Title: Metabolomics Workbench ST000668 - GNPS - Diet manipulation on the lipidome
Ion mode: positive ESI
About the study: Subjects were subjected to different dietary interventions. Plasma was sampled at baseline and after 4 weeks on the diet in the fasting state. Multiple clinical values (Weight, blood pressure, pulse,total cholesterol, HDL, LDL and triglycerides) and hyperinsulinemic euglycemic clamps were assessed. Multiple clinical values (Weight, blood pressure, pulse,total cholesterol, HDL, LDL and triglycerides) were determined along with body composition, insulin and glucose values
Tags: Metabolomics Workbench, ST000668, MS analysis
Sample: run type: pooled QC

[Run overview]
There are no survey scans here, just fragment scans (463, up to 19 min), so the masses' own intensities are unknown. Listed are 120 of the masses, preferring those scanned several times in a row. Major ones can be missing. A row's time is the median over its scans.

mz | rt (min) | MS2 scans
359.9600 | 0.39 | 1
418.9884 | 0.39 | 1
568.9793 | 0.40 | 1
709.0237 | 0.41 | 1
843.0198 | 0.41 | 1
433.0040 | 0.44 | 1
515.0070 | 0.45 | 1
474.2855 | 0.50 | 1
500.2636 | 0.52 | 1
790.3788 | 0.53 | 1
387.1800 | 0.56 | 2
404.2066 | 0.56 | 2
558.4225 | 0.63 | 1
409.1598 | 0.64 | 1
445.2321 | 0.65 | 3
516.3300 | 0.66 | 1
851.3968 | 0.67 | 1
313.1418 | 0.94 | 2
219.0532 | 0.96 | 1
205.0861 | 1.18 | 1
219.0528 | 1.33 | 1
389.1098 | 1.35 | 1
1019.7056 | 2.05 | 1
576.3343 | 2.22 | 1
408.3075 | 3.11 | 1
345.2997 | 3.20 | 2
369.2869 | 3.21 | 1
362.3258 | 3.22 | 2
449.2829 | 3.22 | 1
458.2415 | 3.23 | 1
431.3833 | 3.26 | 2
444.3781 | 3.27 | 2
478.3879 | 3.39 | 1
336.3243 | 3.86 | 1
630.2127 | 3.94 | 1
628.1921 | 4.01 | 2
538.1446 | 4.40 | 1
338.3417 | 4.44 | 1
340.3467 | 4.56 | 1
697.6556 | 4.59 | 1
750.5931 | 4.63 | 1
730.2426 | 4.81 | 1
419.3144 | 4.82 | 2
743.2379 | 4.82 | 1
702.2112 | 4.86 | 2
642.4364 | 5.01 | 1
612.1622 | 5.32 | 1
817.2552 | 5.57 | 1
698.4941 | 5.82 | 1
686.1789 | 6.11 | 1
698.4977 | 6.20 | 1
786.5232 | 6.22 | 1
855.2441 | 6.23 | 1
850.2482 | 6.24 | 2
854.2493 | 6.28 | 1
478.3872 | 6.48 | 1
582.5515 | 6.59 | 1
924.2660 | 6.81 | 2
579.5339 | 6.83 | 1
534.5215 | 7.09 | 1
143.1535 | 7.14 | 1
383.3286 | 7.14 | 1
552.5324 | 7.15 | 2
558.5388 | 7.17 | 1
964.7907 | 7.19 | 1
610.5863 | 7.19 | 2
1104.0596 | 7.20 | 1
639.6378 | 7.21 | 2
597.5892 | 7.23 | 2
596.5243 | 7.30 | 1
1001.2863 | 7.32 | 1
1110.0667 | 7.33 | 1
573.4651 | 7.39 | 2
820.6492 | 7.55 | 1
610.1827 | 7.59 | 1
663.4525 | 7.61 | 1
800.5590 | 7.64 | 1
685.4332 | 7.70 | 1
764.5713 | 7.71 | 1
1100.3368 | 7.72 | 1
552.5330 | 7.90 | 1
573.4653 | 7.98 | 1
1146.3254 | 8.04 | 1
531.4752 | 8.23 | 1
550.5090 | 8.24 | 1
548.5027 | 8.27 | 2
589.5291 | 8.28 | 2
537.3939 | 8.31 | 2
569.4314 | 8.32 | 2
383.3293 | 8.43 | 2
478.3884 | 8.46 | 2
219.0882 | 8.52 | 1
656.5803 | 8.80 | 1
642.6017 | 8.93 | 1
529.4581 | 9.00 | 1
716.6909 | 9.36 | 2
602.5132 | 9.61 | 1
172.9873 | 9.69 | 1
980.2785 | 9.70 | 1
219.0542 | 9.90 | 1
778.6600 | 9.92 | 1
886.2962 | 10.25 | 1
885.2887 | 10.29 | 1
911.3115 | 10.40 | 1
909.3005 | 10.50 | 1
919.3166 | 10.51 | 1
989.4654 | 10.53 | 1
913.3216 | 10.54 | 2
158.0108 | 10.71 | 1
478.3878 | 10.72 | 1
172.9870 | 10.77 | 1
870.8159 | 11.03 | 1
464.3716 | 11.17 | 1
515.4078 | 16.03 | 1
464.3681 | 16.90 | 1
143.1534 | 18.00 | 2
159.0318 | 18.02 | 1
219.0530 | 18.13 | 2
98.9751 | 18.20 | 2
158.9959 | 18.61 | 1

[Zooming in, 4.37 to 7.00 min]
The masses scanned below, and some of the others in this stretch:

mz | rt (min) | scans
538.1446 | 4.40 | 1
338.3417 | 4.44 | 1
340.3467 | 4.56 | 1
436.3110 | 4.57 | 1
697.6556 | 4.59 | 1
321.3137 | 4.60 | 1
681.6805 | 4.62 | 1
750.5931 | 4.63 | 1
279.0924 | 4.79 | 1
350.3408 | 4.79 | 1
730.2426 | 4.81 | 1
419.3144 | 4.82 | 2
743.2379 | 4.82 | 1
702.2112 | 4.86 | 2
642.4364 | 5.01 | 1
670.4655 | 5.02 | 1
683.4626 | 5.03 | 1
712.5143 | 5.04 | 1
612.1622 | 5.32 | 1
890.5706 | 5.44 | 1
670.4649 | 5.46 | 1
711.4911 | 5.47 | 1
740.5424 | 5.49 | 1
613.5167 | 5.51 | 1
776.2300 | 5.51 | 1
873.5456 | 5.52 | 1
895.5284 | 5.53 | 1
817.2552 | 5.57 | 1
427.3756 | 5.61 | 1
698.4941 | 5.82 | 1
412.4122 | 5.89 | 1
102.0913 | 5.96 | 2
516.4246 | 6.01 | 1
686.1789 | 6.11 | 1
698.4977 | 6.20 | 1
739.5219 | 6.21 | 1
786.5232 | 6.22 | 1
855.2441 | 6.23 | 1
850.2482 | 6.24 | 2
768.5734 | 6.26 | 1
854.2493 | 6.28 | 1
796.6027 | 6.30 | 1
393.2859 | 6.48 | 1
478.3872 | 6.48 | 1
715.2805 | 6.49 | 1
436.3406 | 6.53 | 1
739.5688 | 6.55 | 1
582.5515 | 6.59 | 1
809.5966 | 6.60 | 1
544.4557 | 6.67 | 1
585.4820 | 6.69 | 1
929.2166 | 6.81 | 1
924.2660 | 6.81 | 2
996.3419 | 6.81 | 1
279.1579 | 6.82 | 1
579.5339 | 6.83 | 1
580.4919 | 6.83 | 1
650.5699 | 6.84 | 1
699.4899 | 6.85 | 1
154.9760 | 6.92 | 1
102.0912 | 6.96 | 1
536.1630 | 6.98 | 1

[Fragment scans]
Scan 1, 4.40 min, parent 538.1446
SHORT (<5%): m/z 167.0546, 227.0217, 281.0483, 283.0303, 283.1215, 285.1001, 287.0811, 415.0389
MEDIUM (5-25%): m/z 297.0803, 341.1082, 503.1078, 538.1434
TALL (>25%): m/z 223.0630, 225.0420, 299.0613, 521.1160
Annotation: Likely siloxane background ion. Estimated probability 0.95.

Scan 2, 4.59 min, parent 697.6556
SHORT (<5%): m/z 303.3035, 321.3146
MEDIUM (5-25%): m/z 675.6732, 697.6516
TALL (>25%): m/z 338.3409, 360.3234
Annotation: Ion formula C44H86N2NaO2+; adduct and structure open. Estimated probability 0.94.

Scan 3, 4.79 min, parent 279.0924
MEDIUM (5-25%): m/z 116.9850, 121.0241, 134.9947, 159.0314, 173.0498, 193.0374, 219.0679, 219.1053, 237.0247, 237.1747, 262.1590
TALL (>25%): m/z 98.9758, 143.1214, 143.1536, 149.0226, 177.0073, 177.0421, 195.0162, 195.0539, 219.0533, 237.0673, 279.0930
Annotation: Probably not a sample metabolite as such: calcium adduct ion, CaC10H23O4S+. Estimated probability 0.68.

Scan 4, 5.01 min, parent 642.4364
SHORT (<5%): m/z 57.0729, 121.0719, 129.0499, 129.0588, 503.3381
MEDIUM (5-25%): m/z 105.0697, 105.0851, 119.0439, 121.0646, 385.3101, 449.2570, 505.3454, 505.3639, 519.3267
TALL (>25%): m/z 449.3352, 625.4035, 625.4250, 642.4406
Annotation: Small ions: 121.0646 C8H9O+, 105.0697 C8H9+. No confident formula. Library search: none.

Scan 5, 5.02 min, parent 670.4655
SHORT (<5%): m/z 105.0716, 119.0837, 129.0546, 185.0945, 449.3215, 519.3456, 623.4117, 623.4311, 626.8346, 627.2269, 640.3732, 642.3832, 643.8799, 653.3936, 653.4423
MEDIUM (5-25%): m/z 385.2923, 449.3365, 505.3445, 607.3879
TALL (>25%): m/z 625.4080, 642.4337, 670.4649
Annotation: Mass differences fit C2H4 to 642.4337, C2H7N to 625.4080. No confident formula. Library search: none.

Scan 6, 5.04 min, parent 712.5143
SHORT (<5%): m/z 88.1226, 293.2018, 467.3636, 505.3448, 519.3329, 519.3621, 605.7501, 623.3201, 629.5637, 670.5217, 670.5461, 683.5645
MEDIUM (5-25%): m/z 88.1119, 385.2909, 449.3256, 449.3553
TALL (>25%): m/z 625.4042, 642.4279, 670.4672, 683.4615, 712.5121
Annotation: Mass differences fit C3H6 to 670.4672. Small ions: 88.1119 C5H14N+. No confident formula. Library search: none.

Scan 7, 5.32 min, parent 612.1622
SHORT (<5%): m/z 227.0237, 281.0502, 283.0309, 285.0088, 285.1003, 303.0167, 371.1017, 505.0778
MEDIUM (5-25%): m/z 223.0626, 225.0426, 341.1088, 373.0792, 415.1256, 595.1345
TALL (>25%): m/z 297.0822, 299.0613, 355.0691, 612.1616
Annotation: Likely siloxane background ion. Estimated probability 0.95.

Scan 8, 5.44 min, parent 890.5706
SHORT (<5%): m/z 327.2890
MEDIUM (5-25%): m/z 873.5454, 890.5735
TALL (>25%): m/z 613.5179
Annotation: Likely formula C46H81O13P ([M+NH4]+, ion C46H85NO13P+). Estimated probability 0.99. Likely class: Glycerophospholipids.

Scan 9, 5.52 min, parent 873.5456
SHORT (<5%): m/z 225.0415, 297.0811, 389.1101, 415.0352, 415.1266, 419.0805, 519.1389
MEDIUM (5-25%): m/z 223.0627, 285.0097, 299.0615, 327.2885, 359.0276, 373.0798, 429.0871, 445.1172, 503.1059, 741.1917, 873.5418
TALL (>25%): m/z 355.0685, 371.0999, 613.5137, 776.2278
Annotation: Appears at about the same time as scan 8, and together they fit one molecule, C46H81O13P, as [M+NH4]+ there and [M+H]+ here. The ion is then C46H82O13P+.

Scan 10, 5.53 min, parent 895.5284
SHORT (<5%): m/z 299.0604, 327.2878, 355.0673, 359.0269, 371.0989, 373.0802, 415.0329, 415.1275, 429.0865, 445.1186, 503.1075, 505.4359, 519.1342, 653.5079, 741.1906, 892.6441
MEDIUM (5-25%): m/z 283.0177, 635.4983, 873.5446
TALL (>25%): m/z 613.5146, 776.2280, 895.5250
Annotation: Likely formula C46H81O13P ([M+Na]+, ion C46H81NaO13P+). Estimated probability 0.90.

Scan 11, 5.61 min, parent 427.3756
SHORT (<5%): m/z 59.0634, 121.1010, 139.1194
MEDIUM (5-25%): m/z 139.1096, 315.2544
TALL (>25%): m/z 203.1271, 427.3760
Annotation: Ion formula C26H51O4+; adduct and structure open. Estimated probability 0.97. Likely class: Fatty Acyls.

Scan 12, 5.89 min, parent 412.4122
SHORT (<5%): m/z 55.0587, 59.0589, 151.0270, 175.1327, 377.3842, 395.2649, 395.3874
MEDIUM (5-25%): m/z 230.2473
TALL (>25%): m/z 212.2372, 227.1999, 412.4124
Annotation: Likely formula C26H53NO2 ([M+H]+, ion C26H54NO2+). Estimated probability 1.00. Likely class: Fatty Acyls.
Possible structures for C26H53NO2 [M+H]+ (probability):
CCCCCCCCCCCCNCCOC(=O)CCCCCCCCCCC (in silico) 14%
not listed 86%

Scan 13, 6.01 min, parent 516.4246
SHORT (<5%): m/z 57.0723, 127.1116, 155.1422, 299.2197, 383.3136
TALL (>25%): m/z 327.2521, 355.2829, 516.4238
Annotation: Assigned ions: 355.2829 C21H39O4+, 327.2521 C19H35O4+. Likely formula C29H54O6 ([M+NH4]+, ion C29H58NO6+). Estimated probability 0.99. Likely class: Glycerolipids.

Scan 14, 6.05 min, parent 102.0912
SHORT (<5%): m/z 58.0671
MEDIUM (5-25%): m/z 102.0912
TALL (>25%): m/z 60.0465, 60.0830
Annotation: Best ion formula, uncertain: C5H12NO+. Some main peaks are unassigned, so the spectrum may be mixed.

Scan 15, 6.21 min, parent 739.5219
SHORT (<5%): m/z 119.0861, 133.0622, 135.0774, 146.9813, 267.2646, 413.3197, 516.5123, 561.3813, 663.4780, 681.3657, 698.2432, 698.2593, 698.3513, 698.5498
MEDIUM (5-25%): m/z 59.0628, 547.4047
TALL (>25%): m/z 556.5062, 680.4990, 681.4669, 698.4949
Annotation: Best ion formula, uncertain: C44H71N2O7+. Another ion of the same compound would help confirm this.

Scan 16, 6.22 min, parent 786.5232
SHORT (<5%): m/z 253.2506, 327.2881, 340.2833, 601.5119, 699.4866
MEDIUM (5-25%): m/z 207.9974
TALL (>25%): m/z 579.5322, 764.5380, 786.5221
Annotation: Likely formula C40H78NO10P ([M+Na]+, ion C40H78NNaO10P+). Estimated probability 0.92. Likely class: Glycerophospholipids.

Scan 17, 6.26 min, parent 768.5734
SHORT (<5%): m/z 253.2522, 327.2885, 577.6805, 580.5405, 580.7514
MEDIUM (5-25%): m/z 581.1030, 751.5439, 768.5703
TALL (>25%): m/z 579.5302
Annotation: [M+NH4]+ of PG 34:0, C40H79O10P (rule-based lipid annotation).

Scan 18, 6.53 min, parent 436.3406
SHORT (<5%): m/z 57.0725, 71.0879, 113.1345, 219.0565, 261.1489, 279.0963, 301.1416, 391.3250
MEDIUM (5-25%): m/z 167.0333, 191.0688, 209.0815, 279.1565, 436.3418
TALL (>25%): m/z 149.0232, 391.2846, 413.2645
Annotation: Likely formula C26H42O4 ([M+NH4]+, ion C26H46NO4+). Estimated probability 0.74. Likely class: Benzene and substituted derivatives. A better scan would help confirm this.

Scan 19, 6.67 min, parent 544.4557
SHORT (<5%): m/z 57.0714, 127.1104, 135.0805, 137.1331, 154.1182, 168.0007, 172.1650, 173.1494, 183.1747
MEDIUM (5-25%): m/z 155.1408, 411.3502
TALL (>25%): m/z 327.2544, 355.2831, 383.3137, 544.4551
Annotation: Fragments: 383.3137 C23H43O4+, 355.2831 C21H39O4+. Ion formula C31H62NO6+; adduct and structure open. Estimated probability 1.00. Likely class: Glycerolipids.

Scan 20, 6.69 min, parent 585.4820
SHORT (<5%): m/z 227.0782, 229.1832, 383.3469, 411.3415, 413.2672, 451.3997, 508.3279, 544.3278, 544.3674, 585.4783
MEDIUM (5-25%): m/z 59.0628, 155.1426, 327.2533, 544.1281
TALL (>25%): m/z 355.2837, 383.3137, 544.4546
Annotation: Ion formula C33H65N2O6+; adduct and structure open. Another ion of the same compound would help confirm this. Estimated probability 0.95.

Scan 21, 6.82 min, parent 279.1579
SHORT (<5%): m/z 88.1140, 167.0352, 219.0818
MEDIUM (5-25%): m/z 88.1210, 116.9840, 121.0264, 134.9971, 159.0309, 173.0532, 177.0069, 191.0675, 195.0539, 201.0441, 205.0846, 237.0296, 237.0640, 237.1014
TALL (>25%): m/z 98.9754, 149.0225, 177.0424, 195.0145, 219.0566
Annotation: Likely formula C16H22O4 ([M+H]+, ion C16H23O4+). Some main peaks are unassigned, so the spectrum may be mixed.

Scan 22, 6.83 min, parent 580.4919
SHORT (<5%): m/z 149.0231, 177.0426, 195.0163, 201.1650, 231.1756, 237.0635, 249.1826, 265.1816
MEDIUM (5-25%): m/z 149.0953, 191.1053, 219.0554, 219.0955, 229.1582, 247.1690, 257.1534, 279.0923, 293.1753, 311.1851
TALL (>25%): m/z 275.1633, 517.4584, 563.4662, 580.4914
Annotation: Mass differences fit NH3 to 563.4662. Likely formula C35H62O5 ([M+NH4]+, ion C35H66NO5+). Estimated probability 0.87.

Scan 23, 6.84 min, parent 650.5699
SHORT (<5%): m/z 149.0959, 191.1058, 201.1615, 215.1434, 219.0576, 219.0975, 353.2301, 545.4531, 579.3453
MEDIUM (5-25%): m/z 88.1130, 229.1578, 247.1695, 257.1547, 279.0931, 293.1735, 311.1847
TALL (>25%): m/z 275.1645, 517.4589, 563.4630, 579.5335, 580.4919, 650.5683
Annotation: Best ion formula, uncertain: C40H76NO5+. Estimated probability 0.51.

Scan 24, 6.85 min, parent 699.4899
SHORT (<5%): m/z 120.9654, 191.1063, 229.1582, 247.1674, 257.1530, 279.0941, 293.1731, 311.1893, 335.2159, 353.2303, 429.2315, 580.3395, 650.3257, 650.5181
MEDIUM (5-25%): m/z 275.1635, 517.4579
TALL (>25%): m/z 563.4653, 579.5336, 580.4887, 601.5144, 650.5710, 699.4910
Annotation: Mass differences fit H3PO4 to 601.5144. Best ion formula, uncertain: C37H73NaO8P+. Estimated probability 0.88. Likely class: Glycerophospholipids. A better scan would help confirm this.

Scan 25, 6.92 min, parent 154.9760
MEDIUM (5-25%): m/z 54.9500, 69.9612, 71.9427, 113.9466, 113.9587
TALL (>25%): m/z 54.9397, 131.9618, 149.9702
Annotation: Likely inorganic or metal-containing ion. Estimated probability 0.80.

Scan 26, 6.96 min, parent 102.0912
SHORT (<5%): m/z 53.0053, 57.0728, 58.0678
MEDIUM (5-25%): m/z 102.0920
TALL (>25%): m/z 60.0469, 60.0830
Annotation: Best ion formula, uncertain: C5H12NO+. Some main peaks are unassigned, so the spectrum may be mixed.

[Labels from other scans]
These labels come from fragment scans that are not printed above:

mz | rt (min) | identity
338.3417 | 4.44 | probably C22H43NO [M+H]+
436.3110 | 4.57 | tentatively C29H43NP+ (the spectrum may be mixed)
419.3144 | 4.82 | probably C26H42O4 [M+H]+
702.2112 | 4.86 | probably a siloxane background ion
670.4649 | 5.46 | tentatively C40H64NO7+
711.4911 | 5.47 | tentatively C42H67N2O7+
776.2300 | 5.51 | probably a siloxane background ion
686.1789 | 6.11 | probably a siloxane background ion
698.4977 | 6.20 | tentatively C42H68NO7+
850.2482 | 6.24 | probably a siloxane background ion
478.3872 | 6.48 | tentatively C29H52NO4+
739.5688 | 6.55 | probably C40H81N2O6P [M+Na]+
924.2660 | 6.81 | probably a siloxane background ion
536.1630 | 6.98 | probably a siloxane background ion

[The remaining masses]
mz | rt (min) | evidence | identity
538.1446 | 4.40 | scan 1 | probably a siloxane background ion
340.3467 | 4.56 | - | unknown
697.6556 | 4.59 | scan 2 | C44H86N2NaO2+
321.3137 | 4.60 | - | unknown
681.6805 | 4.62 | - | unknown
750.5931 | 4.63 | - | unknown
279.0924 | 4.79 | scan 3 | probably a calcium adduct ion
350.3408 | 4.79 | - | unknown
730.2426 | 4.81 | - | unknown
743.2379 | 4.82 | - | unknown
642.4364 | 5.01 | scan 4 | unknown
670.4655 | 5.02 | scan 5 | unknown
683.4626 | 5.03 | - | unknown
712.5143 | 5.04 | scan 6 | unknown
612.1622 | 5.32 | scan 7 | probably a siloxane background ion
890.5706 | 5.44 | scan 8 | probably C46H81O13P [M+NH4]+
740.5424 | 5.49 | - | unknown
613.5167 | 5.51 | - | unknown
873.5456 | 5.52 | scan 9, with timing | probably [M+H]+ of the molecule that gives 890.5706 (C46H81O13P)
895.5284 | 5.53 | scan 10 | probably C46H81O13P [M+Na]+
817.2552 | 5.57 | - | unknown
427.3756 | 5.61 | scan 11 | C26H51O4+
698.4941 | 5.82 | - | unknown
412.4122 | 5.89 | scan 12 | probably C26H53NO2 [M+H]+
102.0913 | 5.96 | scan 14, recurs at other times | tentatively C5H12NO+ (the spectrum may be mixed) (perhaps background, or a peak's tail)
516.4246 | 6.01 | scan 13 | probably C29H54O6 [M+NH4]+
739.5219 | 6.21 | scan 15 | tentatively C44H71N2O7+
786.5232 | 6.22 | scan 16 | probably C40H78NO10P [M+Na]+
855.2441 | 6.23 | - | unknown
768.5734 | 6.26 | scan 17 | PG 34:0 or its isomer BMP, C40H79O10P [M+NH4]+
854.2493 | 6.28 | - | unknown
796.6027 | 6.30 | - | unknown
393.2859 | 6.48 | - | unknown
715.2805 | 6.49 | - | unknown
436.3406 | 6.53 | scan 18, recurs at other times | probably C26H42O4 [M+NH4]+ (perhaps background, or a peak's tail)
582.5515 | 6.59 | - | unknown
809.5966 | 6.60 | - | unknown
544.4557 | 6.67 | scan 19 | C31H62NO6+
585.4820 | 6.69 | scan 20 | probably C33H65N2O6+
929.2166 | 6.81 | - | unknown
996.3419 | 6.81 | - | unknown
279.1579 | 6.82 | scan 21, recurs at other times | probably C16H22O4 [M+H]+ (the spectrum may be mixed) (perhaps background, or a peak's tail)
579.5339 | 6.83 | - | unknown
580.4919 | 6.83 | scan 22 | probably C35H62O5 [M+NH4]+
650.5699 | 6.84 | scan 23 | tentatively C40H76NO5+
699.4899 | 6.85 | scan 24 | tentatively C37H73NaO8P+
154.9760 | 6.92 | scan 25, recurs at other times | probably an inorganic or metal-containing ion (perhaps background, or a peak's tail)
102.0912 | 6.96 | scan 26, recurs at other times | tentatively C5H12NO+ (the spectrum may be mixed) (perhaps background, or a peak's tail)

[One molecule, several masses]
- At 5.44 min, 2 masses probably come from one molecule, C46H81O13P: 890.5706 [M+NH4]+ and 873.5456 [M+H]+.